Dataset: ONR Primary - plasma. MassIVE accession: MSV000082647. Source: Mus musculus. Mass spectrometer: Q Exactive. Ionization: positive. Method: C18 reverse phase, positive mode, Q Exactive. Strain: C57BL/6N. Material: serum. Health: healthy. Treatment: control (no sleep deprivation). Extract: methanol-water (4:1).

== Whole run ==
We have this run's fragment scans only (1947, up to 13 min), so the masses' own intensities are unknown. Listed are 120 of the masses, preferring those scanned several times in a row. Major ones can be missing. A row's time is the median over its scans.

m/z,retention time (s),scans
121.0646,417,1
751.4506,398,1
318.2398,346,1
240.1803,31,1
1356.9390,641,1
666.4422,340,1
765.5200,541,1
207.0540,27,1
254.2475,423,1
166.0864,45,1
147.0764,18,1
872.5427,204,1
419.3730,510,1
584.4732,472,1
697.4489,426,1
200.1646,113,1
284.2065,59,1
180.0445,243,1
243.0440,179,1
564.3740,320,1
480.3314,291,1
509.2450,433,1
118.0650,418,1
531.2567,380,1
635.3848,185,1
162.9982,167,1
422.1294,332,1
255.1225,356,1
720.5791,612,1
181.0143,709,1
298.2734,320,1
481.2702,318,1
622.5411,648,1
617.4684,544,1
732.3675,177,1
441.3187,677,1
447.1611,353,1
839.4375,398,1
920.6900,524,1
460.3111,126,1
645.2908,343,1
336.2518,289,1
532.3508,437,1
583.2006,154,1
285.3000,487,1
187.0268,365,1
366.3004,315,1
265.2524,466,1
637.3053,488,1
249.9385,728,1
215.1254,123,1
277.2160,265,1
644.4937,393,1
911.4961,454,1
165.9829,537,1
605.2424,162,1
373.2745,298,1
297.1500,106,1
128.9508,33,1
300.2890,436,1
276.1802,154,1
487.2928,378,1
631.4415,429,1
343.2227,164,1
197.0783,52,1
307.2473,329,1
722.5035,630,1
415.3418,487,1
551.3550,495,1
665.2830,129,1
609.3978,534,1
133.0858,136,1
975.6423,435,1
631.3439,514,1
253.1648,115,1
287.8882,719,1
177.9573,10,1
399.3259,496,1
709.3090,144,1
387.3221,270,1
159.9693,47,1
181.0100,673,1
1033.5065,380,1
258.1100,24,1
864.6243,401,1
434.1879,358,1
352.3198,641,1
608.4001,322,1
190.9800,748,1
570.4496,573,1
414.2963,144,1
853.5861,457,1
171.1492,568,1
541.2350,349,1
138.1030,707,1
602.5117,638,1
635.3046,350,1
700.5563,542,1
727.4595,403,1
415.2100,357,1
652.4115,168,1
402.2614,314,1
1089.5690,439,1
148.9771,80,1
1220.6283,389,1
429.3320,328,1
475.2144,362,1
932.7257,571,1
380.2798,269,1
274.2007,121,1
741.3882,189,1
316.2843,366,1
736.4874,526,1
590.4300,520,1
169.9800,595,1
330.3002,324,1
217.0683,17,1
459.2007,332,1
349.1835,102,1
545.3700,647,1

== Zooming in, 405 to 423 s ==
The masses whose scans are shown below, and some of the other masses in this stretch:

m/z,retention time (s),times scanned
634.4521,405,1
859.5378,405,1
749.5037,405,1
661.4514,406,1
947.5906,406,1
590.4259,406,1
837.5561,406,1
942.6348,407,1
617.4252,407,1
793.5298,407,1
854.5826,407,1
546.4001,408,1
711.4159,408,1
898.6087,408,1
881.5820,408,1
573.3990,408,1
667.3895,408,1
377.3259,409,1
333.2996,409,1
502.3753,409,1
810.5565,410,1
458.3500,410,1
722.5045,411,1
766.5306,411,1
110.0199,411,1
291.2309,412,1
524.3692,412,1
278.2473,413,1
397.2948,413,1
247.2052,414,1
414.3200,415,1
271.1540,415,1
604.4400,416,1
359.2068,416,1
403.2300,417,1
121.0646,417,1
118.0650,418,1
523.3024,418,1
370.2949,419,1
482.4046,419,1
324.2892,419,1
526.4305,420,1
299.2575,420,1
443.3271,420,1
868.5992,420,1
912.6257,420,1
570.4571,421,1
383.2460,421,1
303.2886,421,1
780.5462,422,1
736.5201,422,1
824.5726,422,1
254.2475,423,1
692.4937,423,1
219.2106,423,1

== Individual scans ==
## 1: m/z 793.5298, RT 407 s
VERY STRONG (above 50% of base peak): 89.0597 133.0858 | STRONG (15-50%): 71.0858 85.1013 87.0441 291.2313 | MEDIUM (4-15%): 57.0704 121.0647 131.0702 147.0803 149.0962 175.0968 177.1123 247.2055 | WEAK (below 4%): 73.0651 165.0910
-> Tentatively CCCCCCCCCc1ccc(OCCOCCOCCOCCOCCOCCOCCOCCOCCOCCOCCOCCOCCO)cc1 or a related isomer (C41H76O14, [M+H]+). Likely class: Phenol ethers.
Candidates for C41H76O14 [M+H]+, with the chance of each:
  CCCCCCCCCc1ccc(OCCOCCOCCOCCOCCOCCOCCOCCOCCOCCOCCOCCOCCO)cc1, p=0.31
  CCC(C)CCC(CC)c1ccc(OCCOCCOCCOCCOCCOCCOCCOCCOCCOCCOCCOCCOCCO)cc1, p=0.05
  CCCCCCC(C)(C)c1ccc(OCCOCCOCCOCCOCCOCCOCCOCCOCCOCCOCCOCCOCCO)cc1, p=0.03
  not listed, p=0.61
Assigned peaks:
  57.0704: C4H9+
  71.0858: C5H11+
  85.1013: C6H13+
  87.0441: C4H7O2+
  89.0597: C4H9O2+
  121.0647: C8H9O+
  131.0702: C6H11O3+
  147.0803: C10H11O+
  149.0962: C10H13O+
  175.0968: C8H15O4+
  177.1123: C8H17O4+
  247.2055: C17H27O+
  291.2313: C19H31O2+

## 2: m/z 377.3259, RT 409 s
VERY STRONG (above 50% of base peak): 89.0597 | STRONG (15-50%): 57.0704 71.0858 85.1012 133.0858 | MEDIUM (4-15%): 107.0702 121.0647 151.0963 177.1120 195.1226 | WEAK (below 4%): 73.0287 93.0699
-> Tentatively 2-[2-[2-(2-tridecoxyethoxy)ethoxy]ethoxy]ethanol, CCCCCCCCCCCCCOCCOCCOCCOCCO or a related isomer (C21H44O5, [M+H]+). Likely class: Organooxygen compounds.
Candidates for C21H44O5 [M+H]+, with the chance of each:
  2-[2-[2-(2-tridecoxyethoxy)ethoxy]ethoxy]ethanol, CCCCCCCCCCCCCOCCOCCOCCOCCO, p=0.35
  not listed, p=0.65
Assigned peaks:
  57.0704: C4H9+
  71.0858: C5H11+
  85.1012: C6H13+
  107.0702: C4H11O3+
  121.0647: C8H9O+
  151.0963: C6H15O4+
  195.1226: C8H19O5+

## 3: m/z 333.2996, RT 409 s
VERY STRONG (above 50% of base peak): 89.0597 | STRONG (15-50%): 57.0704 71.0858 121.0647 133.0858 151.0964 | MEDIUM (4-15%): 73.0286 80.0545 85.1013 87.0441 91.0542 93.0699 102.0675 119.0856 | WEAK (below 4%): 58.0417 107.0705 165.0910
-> Tentatively 2-[2-(2-tridecoxyethoxy)ethoxy]ethanol, CCCCCCCCCCCCCOCCOCCOCCO or a related isomer (C19H40O4, [M+H]+). Likely class: Organooxygen compounds.
Assigned peaks:
  57.0704: C4H9+
  71.0858: C5H11+
  73.0286: C3H5O2+
  85.1013: C6H13+
  87.0441: C4H7O2+
  91.0542: C7H7+
  93.0699: C7H9+
  119.0856: C9H11+
  151.0964: C6H15O4+

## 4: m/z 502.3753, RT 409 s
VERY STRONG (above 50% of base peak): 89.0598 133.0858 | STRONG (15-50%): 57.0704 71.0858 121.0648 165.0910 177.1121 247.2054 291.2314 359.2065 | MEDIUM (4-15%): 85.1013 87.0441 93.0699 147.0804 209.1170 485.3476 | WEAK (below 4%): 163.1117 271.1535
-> Likely formula C27H48O7 ([M+NH4]+, ion C27H52NO7+). Likely class: Benzene and substituted derivatives.
Candidates for C27H48O7 [M+NH4]+, with the chance of each:
  CCCCCCC(C)(C)c1ccc(OCCOCCOCCOCCOCCOCCO)cc1, p=0.21
  CCCCCCCCCc1ccc(OCCOCCOCCOCCOCCOCCO)cc1, p=0.14
  not listed, p=0.65
Assigned peaks:
  57.0704: C4H9+
  71.0858: C5H11+
  85.1013: C6H13+
  87.0441: C4H7O2+
  93.0699: C7H9+
  121.0648: C8H9O+
  147.0804: C10H11O+
  165.0910: C10H13O2+
  209.1170: C12H17O3+
  247.2054: C17H27O+
  359.2065: C18H31O7+
  485.3476: C27H49O7+ (NH3 lost)

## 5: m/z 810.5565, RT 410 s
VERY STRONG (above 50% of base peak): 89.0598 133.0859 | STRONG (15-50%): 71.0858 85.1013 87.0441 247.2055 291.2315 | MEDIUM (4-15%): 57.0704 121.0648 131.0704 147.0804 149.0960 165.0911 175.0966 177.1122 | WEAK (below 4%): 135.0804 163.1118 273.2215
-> Elutes with scan 1, and the two masses fit one molecule, C41H76O14, as [M+H]+ there and [M+NH4]+ here. Tentatively CCCCCCCCCc1ccc(OCCOCCOCCOCCOCCOCCOCCOCCOCCOCCOCCOCCOCCO)cc1 or a related isomer (C41H76O14, [M+NH4]+).
Candidates for C41H76O14 [M+NH4]+, with the chance of each:
  CCCCCCCCCc1ccc(OCCOCCOCCOCCOCCOCCOCCOCCOCCOCCOCCOCCOCCO)cc1, p=0.23
  CCCCCCC(C)(C)c1ccc(OCCOCCOCCOCCOCCOCCOCCOCCOCCOCCOCCOCCOCCO)cc1, p=0.05
  CCC(C)CCC(CC)c1ccc(OCCOCCOCCOCCOCCOCCOCCOCCOCCOCCOCCOCCOCCO)cc1, p=0.05
  CCCCCC(C)(CC)c1ccc(OCCOCCOCCOCCOCCOCCOCCOCCOCCOCCOCCOCCOCCO)cc1, p=0.03
  not listed, p=0.64
Assigned peaks:
  57.0704: C4H9+
  71.0858: C5H11+
  85.1013: C6H13+
  87.0441: C4H7O2+
  89.0598: C4H9O2+
  121.0648: C8H9O+
  131.0704: C6H11O3+
  147.0804: C10H11O+
  149.0960: C10H13O+
  165.0911: C10H13O2+
  175.0966: C8H15O4+
  177.1122: C8H17O4+
  247.2055: C17H27O+
  291.2315: C19H31O2+

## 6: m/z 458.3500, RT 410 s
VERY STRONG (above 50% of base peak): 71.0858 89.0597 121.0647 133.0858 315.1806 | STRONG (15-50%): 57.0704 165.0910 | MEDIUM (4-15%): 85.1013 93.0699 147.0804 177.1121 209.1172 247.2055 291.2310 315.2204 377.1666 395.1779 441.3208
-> Likely formula C25H44O6 ([M+NH4]+, ion C25H48NO6+).
Candidates for C25H44O6 [M+NH4]+, with the chance of each:
  CCCCCCC(C)(C)c1ccc(OCCOCCOCCOCCOCCO)cc1, p=0.28
  CCCCCCCCCc1ccc(OCCOCCOCCOCCOCCO)cc1, p=0.14
  not listed, p=0.58
Assigned peaks:
  57.0704: C4H9+
  71.0858: C5H11+
  85.1013: C6H13+
  93.0699: C7H9+
  121.0647: C8H9O+
  147.0804: C10H11O+
  165.0910: C10H13O2+
  209.1172: C12H17O3+
  247.2055: C17H27O+
  315.1806: C16H27O6+
  441.3208: C25H45O6+ (NH3 lost)

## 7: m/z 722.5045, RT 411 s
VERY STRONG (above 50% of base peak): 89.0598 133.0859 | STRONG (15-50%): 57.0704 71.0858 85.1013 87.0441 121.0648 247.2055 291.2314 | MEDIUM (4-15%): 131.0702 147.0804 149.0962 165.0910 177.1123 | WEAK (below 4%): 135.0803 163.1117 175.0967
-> Tentatively CCCCCCCCCc1ccc(OCCOCCOCCOCCOCCOCCOCCOCCOCCOCCOCCO)cc1 or a related isomer (C37H68O12, [M+NH4]+).
Candidates for C37H68O12 [M+NH4]+, with the chance of each:
  CCCCCCCCCc1ccc(OCCOCCOCCOCCOCCOCCOCCOCCOCCOCCOCCO)cc1, p=0.37
  CCCCCCC(C)(C)c1ccc(OCCOCCOCCOCCOCCOCCOCCOCCOCCOCCOCCO)cc1, p=0.11
  CCC(C)CCC(CC)c1ccc(OCCOCCOCCOCCOCCOCCOCCOCCOCCOCCOCCO)cc1, p=0.06
  not listed, p=0.46
Assigned peaks:
  57.0704: C4H9+
  71.0858: C5H11+
  85.1013: C6H13+
  87.0441: C4H7O2+
  89.0598: C4H9O2+
  121.0648: C8H9O+
  131.0702: C6H11O3+
  147.0804: C10H11O+
  149.0962: C10H13O+
  165.0910: C10H13O2+
  177.1123: C8H17O4+
  247.2055: C17H27O+
  291.2314: C19H31O2+

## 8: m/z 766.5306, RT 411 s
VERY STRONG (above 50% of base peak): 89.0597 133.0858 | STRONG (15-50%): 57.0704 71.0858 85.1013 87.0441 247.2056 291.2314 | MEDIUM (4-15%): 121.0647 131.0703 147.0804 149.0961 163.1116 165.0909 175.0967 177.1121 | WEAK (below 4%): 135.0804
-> Tentatively CCCCCCCCCc1ccc(OCCOCCOCCOCCOCCOCCOCCOCCOCCOCCOCCOCCO)cc1 or a related isomer (C39H72O13, [M+NH4]+).
Candidates for C39H72O13 [M+NH4]+, with the chance of each:
  CCCCCCCCCc1ccc(OCCOCCOCCOCCOCCOCCOCCOCCOCCOCCOCCOCCO)cc1, p=0.33
  CCCCCCC(C)(C)c1ccc(OCCOCCOCCOCCOCCOCCOCCOCCOCCOCCOCCOCCO)cc1, p=0.04
  not listed, p=0.63
Assigned peaks:
  57.0704: C4H9+
  71.0858: C5H11+
  85.1013: C6H13+
  87.0441: C4H7O2+
  89.0597: C4H9O2+
  121.0647: C8H9O+
  131.0703: C6H11O3+
  147.0804: C10H11O+
  149.0961: C10H13O+
  163.1116: C11H15O+
  165.0909: C10H13O2+
  175.0967: C8H15O4+
  177.1121: C8H17O4+
  247.2056: C17H27O+
  291.2314: C19H31O2+

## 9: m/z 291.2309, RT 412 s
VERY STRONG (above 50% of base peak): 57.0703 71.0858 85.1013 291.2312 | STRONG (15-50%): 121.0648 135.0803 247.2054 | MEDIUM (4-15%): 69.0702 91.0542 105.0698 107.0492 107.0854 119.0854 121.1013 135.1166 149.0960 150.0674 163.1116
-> Ion formula probably C19H31O2+. This scan alone may not settle the call.
Assigned peaks:
  57.0703: C4H9+
  69.0702: C5H9+
  71.0858: C5H11+
  85.1013: C6H13+
  91.0542: C7H7+
  105.0698: C8H9+
  107.0492: C7H7O+
  107.0854: C8H11+
  119.0854: C9H11+
  121.0648: C8H9O+
  121.1013: C9H13+
  135.0803: C9H11O+
  135.1166: C10H15+
  149.0960: C10H13O+
  163.1116: C11H15O+
  247.2054: C17H27O+ (C2H4O lost)
  291.2312: precursor

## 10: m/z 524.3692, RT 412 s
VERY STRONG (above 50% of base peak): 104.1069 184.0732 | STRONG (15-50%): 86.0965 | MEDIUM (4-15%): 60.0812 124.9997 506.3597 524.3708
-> [M+H]+ of LPC 18:0, C26H54NO7P (rule-based lipid annotation). Branching and the place of the chain on the backbone are not determined.
Assigned peaks:
  60.0812: C3H10N+
  86.0965: C5H12N+
  104.1069: C5H14NO+
  124.9997: C2H6O4P+
  184.0732: C5H15NO4P+
  506.3597: C26H53NO6P+ (H2O lost)
  524.3708: precursor

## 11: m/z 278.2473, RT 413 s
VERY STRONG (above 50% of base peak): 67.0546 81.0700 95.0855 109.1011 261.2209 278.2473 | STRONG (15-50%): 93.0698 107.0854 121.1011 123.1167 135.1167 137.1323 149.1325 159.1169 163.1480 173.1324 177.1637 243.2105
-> Composition C18H32NO+; not identified further.
Assigned peaks:
  67.0546: C5H7+
  81.0700: C6H9+
  93.0698: C7H9+
  95.0855: C7H11+
  107.0854: C8H11+
  109.1011: C8H13+
  121.1011: C9H13+
  123.1167: C9H15+
  135.1167: C10H15+
  137.1323: C10H17+
  149.1325: C11H17+
  163.1480: C12H19+
  177.1637: C13H21+
  243.2105: C18H27+ (H2O + NH3 lost)
  261.2209: C18H29O+ (NH3 lost)
  278.2473: precursor

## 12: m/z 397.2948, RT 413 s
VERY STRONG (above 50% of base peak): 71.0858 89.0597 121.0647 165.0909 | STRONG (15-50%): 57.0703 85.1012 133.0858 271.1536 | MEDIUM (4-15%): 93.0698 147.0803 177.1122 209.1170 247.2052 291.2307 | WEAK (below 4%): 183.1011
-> Likely formula C23H40O5 ([M+H]+, ion C23H41O5+).
Candidates for C23H40O5 [M+H]+, with the chance of each:
  CCCCCCC(C)(C)c1ccc(OCCOCCOCCOCCO)cc1, p=0.08
  nonoxynol 4, CCCCCCCCCc1ccc(OCCOCCOCCOCCO)cc1, p=0.07
  not listed, p=0.85
Assigned peaks:
  57.0703: C4H9+
  71.0858: C5H11+
  85.1012: C6H13+
  93.0698: C7H9+
  121.0647: C8H9O+
  147.0803: C10H11O+
  165.0909: C10H13O2+
  209.1170: C12H17O3+
  247.2052: C17H27O+
  271.1536: C14H23O5+
  291.2307: C19H31O2+

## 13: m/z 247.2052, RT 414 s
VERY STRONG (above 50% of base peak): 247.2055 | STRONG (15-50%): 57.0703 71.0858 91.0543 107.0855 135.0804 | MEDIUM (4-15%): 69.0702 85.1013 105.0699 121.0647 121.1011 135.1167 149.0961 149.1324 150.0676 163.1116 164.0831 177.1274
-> Composition C17H27O+; not identified further.
Assigned peaks:
  57.0703: C4H9+
  69.0702: C5H9+
  71.0858: C5H11+
  85.1013: C6H13+
  91.0543: C7H7+
  105.0699: C8H9+
  107.0855: C8H11+
  121.0647: C8H9O+
  121.1011: C9H13+
  135.0804: C9H11O+
  135.1167: C10H15+
  149.0961: C10H13O+ (C7H14 lost)
  149.1324: C11H17+ (C6H10O lost)
  163.1116: C11H15O+ (C6H12 lost)
  177.1274: C12H17O+ (C5H10 lost)
  247.2055: precursor

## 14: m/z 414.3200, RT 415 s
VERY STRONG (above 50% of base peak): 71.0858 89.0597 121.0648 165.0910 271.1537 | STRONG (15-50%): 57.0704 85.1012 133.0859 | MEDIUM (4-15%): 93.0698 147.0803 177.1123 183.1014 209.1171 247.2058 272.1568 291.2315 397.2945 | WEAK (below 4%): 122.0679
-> Elutes with scan 12, and the two masses fit one molecule, C23H40O5, as [M+H]+ there and [M+NH4]+ here. That would make the ion C23H44NO5+.
Assigned peaks:
  57.0704: C4H9+
  71.0858: C5H11+
  85.1012: C6H13+
  93.0698: C7H9+
  121.0648: C8H9O+
  147.0803: C10H11O+
  165.0910: C10H13O2+
  183.1014: C10H15O3+
  209.1171: C12H17O3+
  271.1537: C14H23O5+
  397.2945: C23H41O5+ (NH3 lost)

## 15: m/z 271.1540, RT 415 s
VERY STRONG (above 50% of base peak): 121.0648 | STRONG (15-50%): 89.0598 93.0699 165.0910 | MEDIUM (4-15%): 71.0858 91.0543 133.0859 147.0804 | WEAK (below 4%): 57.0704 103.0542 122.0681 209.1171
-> Likely 2-[2-[2-(2-phenoxyethoxy)ethoxy]ethoxy]ethanol, OCCOCCOCCOCCOc1ccccc1 (C14H22O5, [M+H]+). Likely class: Phenol ethers.
Candidates for C14H22O5 [M+H]+, with the chance of each:
  2-[2-[2-(2-phenoxyethoxy)ethoxy]ethoxy]ethanol, OCCOCCOCCOCCOc1ccccc1, p=0.77
  not listed, p=0.23
Assigned peaks:
  71.0858: C5H11+
  89.0598: C4H9O2+ (piece *CCOCCO)
  91.0543: C7H7+
  93.0699: C7H9+
  121.0648: C8H9O+ (piece *CCOc1ccccc1)
  147.0804: C10H11O+
  165.0910: C10H13O2+ (piece *CCOCCOc1ccccc1)

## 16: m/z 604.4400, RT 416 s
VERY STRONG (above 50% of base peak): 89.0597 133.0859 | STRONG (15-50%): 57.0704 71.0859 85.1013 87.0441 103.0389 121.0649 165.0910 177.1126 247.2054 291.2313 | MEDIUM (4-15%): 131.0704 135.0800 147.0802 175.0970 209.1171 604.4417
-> Likely formula C32H58O9 ([M+NH4]+, ion C32H62NO9+).
Candidates for C32H58O9 [M+NH4]+, with the chance of each:
  CCCCCCCCCCc1ccc(OCCOCCOCCOCCOCCOCCOCCOCCO)cc1 (in silico), p=0.14
  not listed, p=0.86
Assigned peaks:
  57.0704: C4H9+
  71.0859: C5H11+
  85.1013: C6H13+
  87.0441: C4H7O2+
  103.0389: C4H7O3+
  121.0649: C8H9O+
  131.0704: C6H11O3+
  135.0800: C9H11O+
  147.0802: C10H11O+
  165.0910: C10H13O2+
  175.0970: C8H15O4+
  209.1171: C12H17O3+
  247.2054: C17H27O+
  291.2313: C19H31O2+
  604.4417: precursor

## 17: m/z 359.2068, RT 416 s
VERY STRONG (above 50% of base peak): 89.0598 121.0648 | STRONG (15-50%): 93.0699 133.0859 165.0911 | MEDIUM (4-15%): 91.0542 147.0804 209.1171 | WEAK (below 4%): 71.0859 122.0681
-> [M+H]+ of C18H30O7; best candidate, uncertain: OCCOCCOCCOCCOCCOCCOc1ccccc1.
Candidates for C18H30O7 [M+H]+, with the chance of each:
  OCCOCCOCCOCCOCCOCCOc1ccccc1, p=0.68
  not listed, p=0.32
Assigned peaks:
  89.0598: C4H9O2+
  91.0542: C7H7+
  93.0699: C7H9+
  121.0648: C8H9O+
  147.0804: C10H11O+
  165.0911: C10H13O2+
  209.1171: C12H17O3+

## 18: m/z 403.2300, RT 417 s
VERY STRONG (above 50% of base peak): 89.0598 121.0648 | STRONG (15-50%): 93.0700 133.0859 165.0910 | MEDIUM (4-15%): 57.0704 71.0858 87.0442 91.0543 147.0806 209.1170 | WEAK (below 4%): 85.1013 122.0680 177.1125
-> Likely OCCOCCOCCOCCOCCOCCOCCOc1ccccc1 (C20H34O8, [M+H]+). Likely class: Phenol ethers.
Candidates for C20H34O8 [M+H]+, with the chance of each:
  OCCOCCOCCOCCOCCOCCOCCOc1ccccc1, p=0.71
  not listed, p=0.29
Assigned peaks:
  57.0704: C4H9+
  71.0858: C5H11+
  87.0442: C4H7O2+
  89.0598: C4H9O2+ (piece *CCOCCO)
  91.0543: C7H7+
  93.0700: C7H9+
  121.0648: C8H9O+ (piece *CCOc1ccccc1)
  147.0806: C10H11O+
  165.0910: C10H13O2+ (piece *CCOCCOc1ccccc1)
  209.1170: C12H17O3+ (piece *CCOCCOCCOc1ccccc1)

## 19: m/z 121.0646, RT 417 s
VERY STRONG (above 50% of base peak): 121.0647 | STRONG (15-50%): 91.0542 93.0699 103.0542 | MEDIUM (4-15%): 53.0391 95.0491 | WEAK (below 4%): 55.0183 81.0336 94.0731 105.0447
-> Composition C8H9O+; not identified further.
Assigned peaks:
  53.0391: C4H5+ (C4H4O lost)
  55.0183: C3H3O+ (C5H6 lost)
  81.0336: C5H5O+ (C3H4 lost)
  91.0542: C7H7+ (CH2O lost)
  93.0699: C7H9+ (CO lost)
  95.0491: C6H7O+ (C2H2 lost)
  103.0542: C8H7+ (H2O lost)
  121.0647: precursor

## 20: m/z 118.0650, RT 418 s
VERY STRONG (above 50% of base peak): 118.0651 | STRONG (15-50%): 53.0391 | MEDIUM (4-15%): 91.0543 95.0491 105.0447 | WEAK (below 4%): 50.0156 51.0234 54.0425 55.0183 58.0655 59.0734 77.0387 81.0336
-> Ion formula probably C8H8N+.

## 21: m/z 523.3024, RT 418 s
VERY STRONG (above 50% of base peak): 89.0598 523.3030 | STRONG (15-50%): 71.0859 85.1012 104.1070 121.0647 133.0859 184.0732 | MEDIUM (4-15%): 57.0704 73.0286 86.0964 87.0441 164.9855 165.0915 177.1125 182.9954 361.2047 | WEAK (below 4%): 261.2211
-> Low-mass fragments fit 165.0915 C10H13O2+, 121.0647 C8H9O+, 104.1070 C5H14NO+, 89.0598 C4H9O2+, 87.0441 C4H7O2+, 86.0964 C5H12N+, 85.1012 C6H13+, 73.0286 C3H5O2+, 71.0859 C5H11+, 57.0704 C4H9+. No formula scored well. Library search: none.

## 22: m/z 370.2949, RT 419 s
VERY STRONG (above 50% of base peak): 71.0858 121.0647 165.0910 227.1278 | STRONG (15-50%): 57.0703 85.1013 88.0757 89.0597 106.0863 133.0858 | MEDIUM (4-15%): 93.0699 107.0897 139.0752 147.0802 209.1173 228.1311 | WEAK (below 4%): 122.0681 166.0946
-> Composition C21H40NO4+; not identified further. Likely class: Phenol ethers.
Assigned peaks:
  57.0703: C4H9+
  71.0858: C5H11+
  85.1013: C6H13+
  93.0699: C7H9+
  121.0647: C8H9O+
  139.0752: C8H11O2+
  147.0802: C10H11O+
  165.0910: C10H13O2+
  227.1278: C12H19O4+

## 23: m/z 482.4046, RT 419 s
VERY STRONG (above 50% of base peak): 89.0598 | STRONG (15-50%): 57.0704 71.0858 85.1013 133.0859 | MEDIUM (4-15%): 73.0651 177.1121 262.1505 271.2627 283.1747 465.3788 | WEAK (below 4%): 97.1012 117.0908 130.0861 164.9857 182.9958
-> Likely formula C25H52O7 ([M+NH4]+, ion C25H56NO7+). Likely class: Organooxygen compounds.
Assigned peaks:
  57.0704: C4H9+
  71.0858: C5H11+
  73.0651: C4H9O+
  85.1013: C6H13+
  283.1747: C12H27O7+
  465.3788: C25H53O7+ (NH3 lost)

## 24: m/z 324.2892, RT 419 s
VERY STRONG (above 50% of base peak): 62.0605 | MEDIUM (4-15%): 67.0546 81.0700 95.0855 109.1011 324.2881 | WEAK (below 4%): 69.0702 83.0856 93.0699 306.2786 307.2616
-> Lipid NAE 18:2 (C20H37NO2, [M+H]+); chains and positions are not fixed.
Assigned peaks:
  62.0605: C2H8NO+
  67.0546: C5H7+
  81.0700: C6H9+
  95.0855: C7H11+
  109.1011: C8H13+
  324.2881: precursor

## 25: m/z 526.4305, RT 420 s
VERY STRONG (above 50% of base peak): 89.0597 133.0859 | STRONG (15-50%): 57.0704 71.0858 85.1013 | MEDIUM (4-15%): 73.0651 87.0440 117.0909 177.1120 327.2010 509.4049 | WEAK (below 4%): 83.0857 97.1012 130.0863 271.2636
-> Tentatively CCCCCCCCCCCCCOCCOCCOCCOCCOCCOCCOCCO or a related isomer (C27H56O8, [M+NH4]+). Likely class: Organooxygen compounds.
Assigned peaks:
  57.0704: C4H9+
  71.0858: C5H11+
  73.0651: C4H9O+
  85.1013: C6H13+
  87.0440: C4H7O2+
  117.0909: C6H13O2+
  327.2010: C14H31O8+
  509.4049: C27H57O8+ (NH3 lost)

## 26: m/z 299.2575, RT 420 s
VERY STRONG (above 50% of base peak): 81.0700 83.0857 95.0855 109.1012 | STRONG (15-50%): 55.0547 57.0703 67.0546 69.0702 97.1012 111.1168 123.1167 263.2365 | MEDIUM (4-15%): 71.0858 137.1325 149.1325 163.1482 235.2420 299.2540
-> Composition C18H35O3+; not identified further.
Assigned peaks:
  55.0547: C4H7+
  57.0703: C4H9+
  67.0546: C5H7+
  69.0702: C5H9+
  71.0858: C5H11+
  81.0700: C6H9+
  83.0857: C6H11+
  95.0855: C7H11+
  97.1012: C7H13+
  109.1012: C8H13+
  111.1168: C8H15+
  123.1167: C9H15+
  137.1325: C10H17+
  149.1325: C11H17+
  163.1482: C12H19+
  235.2420: C17H31+ (CH2O2 + H2O lost)
  263.2365: C18H31O+ (2 H2O lost)

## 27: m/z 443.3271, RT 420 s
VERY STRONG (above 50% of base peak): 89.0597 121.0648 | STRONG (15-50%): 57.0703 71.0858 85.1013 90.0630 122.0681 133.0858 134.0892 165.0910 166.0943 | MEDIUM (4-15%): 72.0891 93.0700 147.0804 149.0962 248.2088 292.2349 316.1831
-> Low-mass fragments fit 149.0962 C10H13O+, 121.0648 C8H9O+, 93.0700 C7H9+, 89.0597 C4H9O2+, 85.1013 C6H13+, 71.0858 C5H11+, 57.0703 C4H9+. No formula scored well. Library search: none.

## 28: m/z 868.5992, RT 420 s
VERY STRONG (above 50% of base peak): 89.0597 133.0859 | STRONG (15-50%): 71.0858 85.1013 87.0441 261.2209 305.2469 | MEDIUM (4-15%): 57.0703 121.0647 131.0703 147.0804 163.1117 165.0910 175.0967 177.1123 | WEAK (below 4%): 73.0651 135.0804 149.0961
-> Ion formula probably C44H86NO15+.
Candidates for C44H82O15 [M+NH4]+, with the chance of each:
  CCCCCCCCCCc1ccc(OCCOCCOCCOCCOCCOCCOCCOCCOCCOCCOCCOCCOCCOCCO)cc1 (in silico), p=0.22
  not listed, p=0.78
Assigned peaks:
  57.0703: C4H9+
  71.0858: C5H11+
  85.1013: C6H13+
  87.0441: C4H7O2+
  89.0597: C4H9O2+
  121.0647: C8H9O+
  131.0703: C6H11O3+
  147.0804: C10H11O+
  163.1117: C11H15O+
  165.0910: C10H13O2+
  175.0967: C8H15O4+
  177.1123: C8H17O4+
  261.2209: C18H29O+
  305.2469: C20H33O2+

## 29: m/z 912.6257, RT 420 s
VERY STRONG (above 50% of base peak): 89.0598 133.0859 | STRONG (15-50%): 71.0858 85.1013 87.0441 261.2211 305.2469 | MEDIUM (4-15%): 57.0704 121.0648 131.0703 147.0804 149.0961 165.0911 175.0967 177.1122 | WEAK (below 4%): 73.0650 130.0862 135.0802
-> Ion formula probably C46H90NO16+.
Candidates for C46H86O16 [M+NH4]+, with the chance of each:
  CCCCCCCCCCc1ccc(OCCOCCOCCOCCOCCOCCOCCOCCOCCOCCOCCOCCOCCOCCOCCO)cc1 (in silico), p=0.13
  not listed, p=0.87
Assigned peaks:
  57.0704: C4H9+
  71.0858: C5H11+
  85.1013: C6H13+
  87.0441: C4H7O2+
  89.0598: C4H9O2+
  121.0648: C8H9O+
  131.0703: C6H11O3+
  147.0804: C10H11O+
  149.0961: C10H13O+
  165.0911: C10H13O2+
  175.0967: C8H15O4+
  177.1122: C8H17O4+
  261.2211: C18H29O+
  305.2469: C20H33O2+

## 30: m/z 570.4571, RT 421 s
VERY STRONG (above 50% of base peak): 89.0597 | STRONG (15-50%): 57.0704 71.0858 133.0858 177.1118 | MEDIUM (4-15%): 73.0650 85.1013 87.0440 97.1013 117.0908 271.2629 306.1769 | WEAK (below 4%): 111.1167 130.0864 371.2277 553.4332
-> Tentatively CCCCCCCCCCCCCOCCOCCOCCOCCOCCOCCOCCOCCO or a related isomer (C29H60O9, [M+NH4]+). Likely class: Organooxygen compounds.
Candidates for C29H60O9 [M+NH4]+, with the chance of each:
  CCCCCCCCCCCCCOCCOCCOCCOCCOCCOCCOCCOCCO, p=0.24
  CC(C)CCCCCCCCCCOCCOCCOCCOCCOCCOCCOCCOCCO, p=0.10
  not listed, p=0.66
Assigned peaks:
  57.0704: C4H9+
  71.0858: C5H11+
  73.0650: C4H9O+
  85.1013: C6H13+
  87.0440: C4H7O2+
  89.0597: C4H9O2+
  97.1013: C7H13+
  117.0908: C6H13O2+
  177.1118: C8H17O4+
  271.2629: C17H35O2+

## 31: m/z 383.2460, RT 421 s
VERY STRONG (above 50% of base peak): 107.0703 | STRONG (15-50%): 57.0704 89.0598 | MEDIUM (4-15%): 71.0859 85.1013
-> Tentatively 2-(2-tetradecoxyethoxy)ethyl hydrogen sulfate, CCCCCCCCCCCCCCOCCOCCOS(=O)(=O)O or a related isomer (C18H38O6S, [M+H]+). Likely class: Organic sulfuric acids and derivatives.
Assigned peaks:
  57.0704: C4H9+
  71.0859: C5H11+
  85.1013: C6H13+
  89.0598: C4H9O2+
  107.0703: C4H11O3+

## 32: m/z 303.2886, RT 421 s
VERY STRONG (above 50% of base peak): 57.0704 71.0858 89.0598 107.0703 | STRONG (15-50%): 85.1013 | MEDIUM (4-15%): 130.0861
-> Tentatively 2-(2-tetradecoxyethoxy)ethanol, CCCCCCCCCCCCCCOCCOCCO or a related isomer (C18H38O3, [M+H]+). Likely class: Organooxygen compounds.
Candidates for C18H38O3 [M+H]+, with the chance of each:
  2-(2-tetradecoxyethoxy)ethanol, CCCCCCCCCCCCCCOCCOCCO, p=0.35
  not listed, p=0.65
Assigned peaks:
  57.0704: C4H9+
  71.0858: C5H11+
  85.1013: C6H13+
  107.0703: C4H11O3+

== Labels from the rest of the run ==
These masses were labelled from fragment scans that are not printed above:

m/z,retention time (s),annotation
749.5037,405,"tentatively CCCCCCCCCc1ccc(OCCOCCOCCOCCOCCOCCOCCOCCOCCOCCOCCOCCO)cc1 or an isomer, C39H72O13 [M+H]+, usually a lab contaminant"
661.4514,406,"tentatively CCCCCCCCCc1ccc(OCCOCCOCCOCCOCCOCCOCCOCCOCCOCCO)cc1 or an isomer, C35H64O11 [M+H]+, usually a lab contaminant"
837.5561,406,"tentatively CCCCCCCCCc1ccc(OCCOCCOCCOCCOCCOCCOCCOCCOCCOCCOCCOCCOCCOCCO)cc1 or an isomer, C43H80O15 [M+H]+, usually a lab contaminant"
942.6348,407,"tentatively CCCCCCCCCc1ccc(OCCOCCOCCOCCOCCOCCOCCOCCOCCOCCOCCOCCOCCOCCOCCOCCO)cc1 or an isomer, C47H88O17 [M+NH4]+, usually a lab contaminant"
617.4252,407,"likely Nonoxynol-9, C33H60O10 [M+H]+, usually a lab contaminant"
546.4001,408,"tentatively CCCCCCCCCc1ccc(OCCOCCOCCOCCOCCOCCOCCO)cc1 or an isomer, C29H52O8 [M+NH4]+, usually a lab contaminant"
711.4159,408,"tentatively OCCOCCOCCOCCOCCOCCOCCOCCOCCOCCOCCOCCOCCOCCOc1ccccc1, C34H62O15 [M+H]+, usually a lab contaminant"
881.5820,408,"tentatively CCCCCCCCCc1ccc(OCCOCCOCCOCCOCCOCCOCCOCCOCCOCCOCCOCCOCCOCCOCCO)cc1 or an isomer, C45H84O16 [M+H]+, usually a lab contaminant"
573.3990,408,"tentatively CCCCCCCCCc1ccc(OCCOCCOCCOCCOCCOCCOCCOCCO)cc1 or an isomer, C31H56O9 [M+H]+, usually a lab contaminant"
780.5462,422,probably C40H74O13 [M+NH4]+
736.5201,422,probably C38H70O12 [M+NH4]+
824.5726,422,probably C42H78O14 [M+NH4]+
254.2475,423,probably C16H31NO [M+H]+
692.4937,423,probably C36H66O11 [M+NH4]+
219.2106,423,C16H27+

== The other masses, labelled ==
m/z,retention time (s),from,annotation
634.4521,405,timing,"probably [M+NH4]+ of the molecule that gives 617.4252 (likely Nonoxynol-9), usually a lab contaminant"
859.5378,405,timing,"probably [M+Na]+ of the molecule that gives 837.5561 (C43H80O15), usually a lab contaminant"
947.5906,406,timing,"probably [M+Na]+ of the molecule that gives 942.6348 (C47H88O17), usually a lab contaminant"
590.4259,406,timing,"probably [M+NH4]+ of the molecule that gives 573.3990 (tentatively CCCCCCCCCc1ccc(OCCOCCOCCOCCOCCOCCOCCOCCO)cc1 or an isomer), usually a lab contaminant"
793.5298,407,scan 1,"tentatively CCCCCCCCCc1ccc(OCCOCCOCCOCCOCCOCCOCCOCCOCCOCCOCCOCCOCCO)cc1 or an isomer, C41H76O14 [M+H]+, usually a lab contaminant"
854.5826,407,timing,"probably [M+NH4]+ of the molecule that gives 837.5561 (C43H80O15), usually a lab contaminant"
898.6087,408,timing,"probably [M+NH4]+ of the molecule that gives 881.5820 (C45H84O16), usually a lab contaminant"
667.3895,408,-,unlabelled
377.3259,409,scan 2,"tentatively 2-[2-[2-(2-tridecoxyethoxy)ethoxy]ethoxy]ethanol or an isomer, C21H44O5 [M+H]+, usually a lab contaminant"
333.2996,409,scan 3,"tentatively 2-[2-(2-tridecoxyethoxy)ethoxy]ethanol or an isomer, C19H40O4 [M+H]+, usually a lab contaminant"
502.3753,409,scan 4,"probably C27H48O7 [M+NH4]+, in a PEG-type series, so probably a contaminant"
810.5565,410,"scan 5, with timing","probably [M+NH4]+ of the molecule that gives 793.5298 (C41H76O14), usually a lab contaminant"
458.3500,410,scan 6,probably C25H44O6 [M+NH4]+
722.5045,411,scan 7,"tentatively CCCCCCCCCc1ccc(OCCOCCOCCOCCOCCOCCOCCOCCOCCOCCOCCO)cc1 or an isomer, C37H68O12 [M+NH4]+, usually a lab contaminant"
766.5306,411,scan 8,"tentatively CCCCCCCCCc1ccc(OCCOCCOCCOCCOCCOCCOCCOCCOCCOCCOCCOCCO)cc1 or an isomer, C39H72O13 [M+NH4]+, usually a lab contaminant"
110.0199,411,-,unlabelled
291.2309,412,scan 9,tentatively C19H31O2+
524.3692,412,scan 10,"LPC 18:0, C26H54NO7P [M+H]+"
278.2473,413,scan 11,C18H32NO+
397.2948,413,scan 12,probably C23H40O5 [M+H]+
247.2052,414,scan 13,C17H27O+
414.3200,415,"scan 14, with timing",probably [M+NH4]+ of the molecule that gives 397.2948 (C23H40O5)
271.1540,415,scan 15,"likely 2-[2-[2-(2-phenoxyethoxy)ethoxy]ethoxy]ethanol, C14H22O5 [M+H]+, usually a lab contaminant"
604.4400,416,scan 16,probably C32H58O9 [M+NH4]+
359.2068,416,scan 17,"tentatively OCCOCCOCCOCCOCCOCCOc1ccccc1, C18H30O7 [M+H]+, usually a lab contaminant"
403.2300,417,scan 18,"likely OCCOCCOCCOCCOCCOCCOCCOc1ccccc1, C20H34O8 [M+H]+, usually a lab contaminant"
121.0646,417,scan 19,C8H9O+
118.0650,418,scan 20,tentatively C8H8N+
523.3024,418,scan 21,unlabelled
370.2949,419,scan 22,C21H40NO4+
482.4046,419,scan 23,probably C25H52O7 [M+NH4]+
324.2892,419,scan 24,"NAE 18:2, C20H37NO2 [M+H]+"
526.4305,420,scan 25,"tentatively CCCCCCCCCCCCCOCCOCCOCCOCCOCCOCCOCCO or an isomer, C27H56O8 [M+NH4]+, usually a lab contaminant"
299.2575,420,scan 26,C18H35O3+
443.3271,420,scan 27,unlabelled
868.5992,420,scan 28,tentatively C44H86NO15+
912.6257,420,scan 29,tentatively C46H90NO16+
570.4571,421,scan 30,"tentatively CCCCCCCCCCCCCOCCOCCOCCOCCOCCOCCOCCOCCO or an isomer, C29H60O9 [M+NH4]+, usually a lab contaminant"
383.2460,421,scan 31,"tentatively 2-(2-tetradecoxyethoxy)ethyl hydrogen sulfate or an isomer, C18H38O6S [M+H]+, usually a lab contaminant"
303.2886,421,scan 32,"tentatively 2-(2-tetradecoxyethoxy)ethanol or an isomer, C18H38O3 [M+H]+, usually a lab contaminant"

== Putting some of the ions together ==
- At 406 s, 3 masses probably come from one molecule, tentatively CCCCCCCCCc1ccc(OCCOCCOCCOCCOCCOCCOCCOCCOCCOCCOCCOCCOCCOCCO)cc1 or an isomer (C43H80O15), usually a lab contaminant: 837.5561 [M+H]+, 859.5378 [M+Na]+ and 854.5826 [M+NH4]+.
- At 407 s, 2 masses probably come from one molecule, tentatively CCCCCCCCCc1ccc(OCCOCCOCCOCCOCCOCCOCCOCCOCCOCCOCCOCCOCCOCCOCCOCCO)cc1 or an isomer (C47H88O17), usually a lab contaminant: 942.6348 [M+NH4]+ and 947.5906 [M+Na]+.
- At 407 s, 2 masses probably come from one molecule, likely Nonoxynol-9 (C33H60O10), usually a lab contaminant: 617.4252 [M+H]+ and 634.4521 [M+NH4]+.
- At 407 s, 2 masses probably come from one molecule, tentatively CCCCCCCCCc1ccc(OCCOCCOCCOCCOCCOCCOCCOCCOCCOCCOCCOCCOCCO)cc1 or an isomer (C41H76O14), usually a lab contaminant: 793.5298 [M+H]+ and 810.5565 [M+NH4]+.
- At 408 s, 2 masses probably come from one molecule, tentatively CCCCCCCCCc1ccc(OCCOCCOCCOCCOCCOCCOCCOCCOCCOCCOCCOCCOCCOCCOCCO)cc1 or an isomer (C45H84O16), usually a lab contaminant: 881.5820 [M+H]+ and 898.6087 [M+NH4]+.
- At 408 s, 2 masses probably come from one molecule, tentatively CCCCCCCCCc1ccc(OCCOCCOCCOCCOCCOCCOCCOCCO)cc1 or an isomer (C31H56O9), usually a lab contaminant: 573.3990 [M+H]+ and 590.4259 [M+NH4]+.
- At 413 s, 2 masses probably come from one molecule, C23H40O5: 397.2948 [M+H]+ and 414.3200 [M+NH4]+.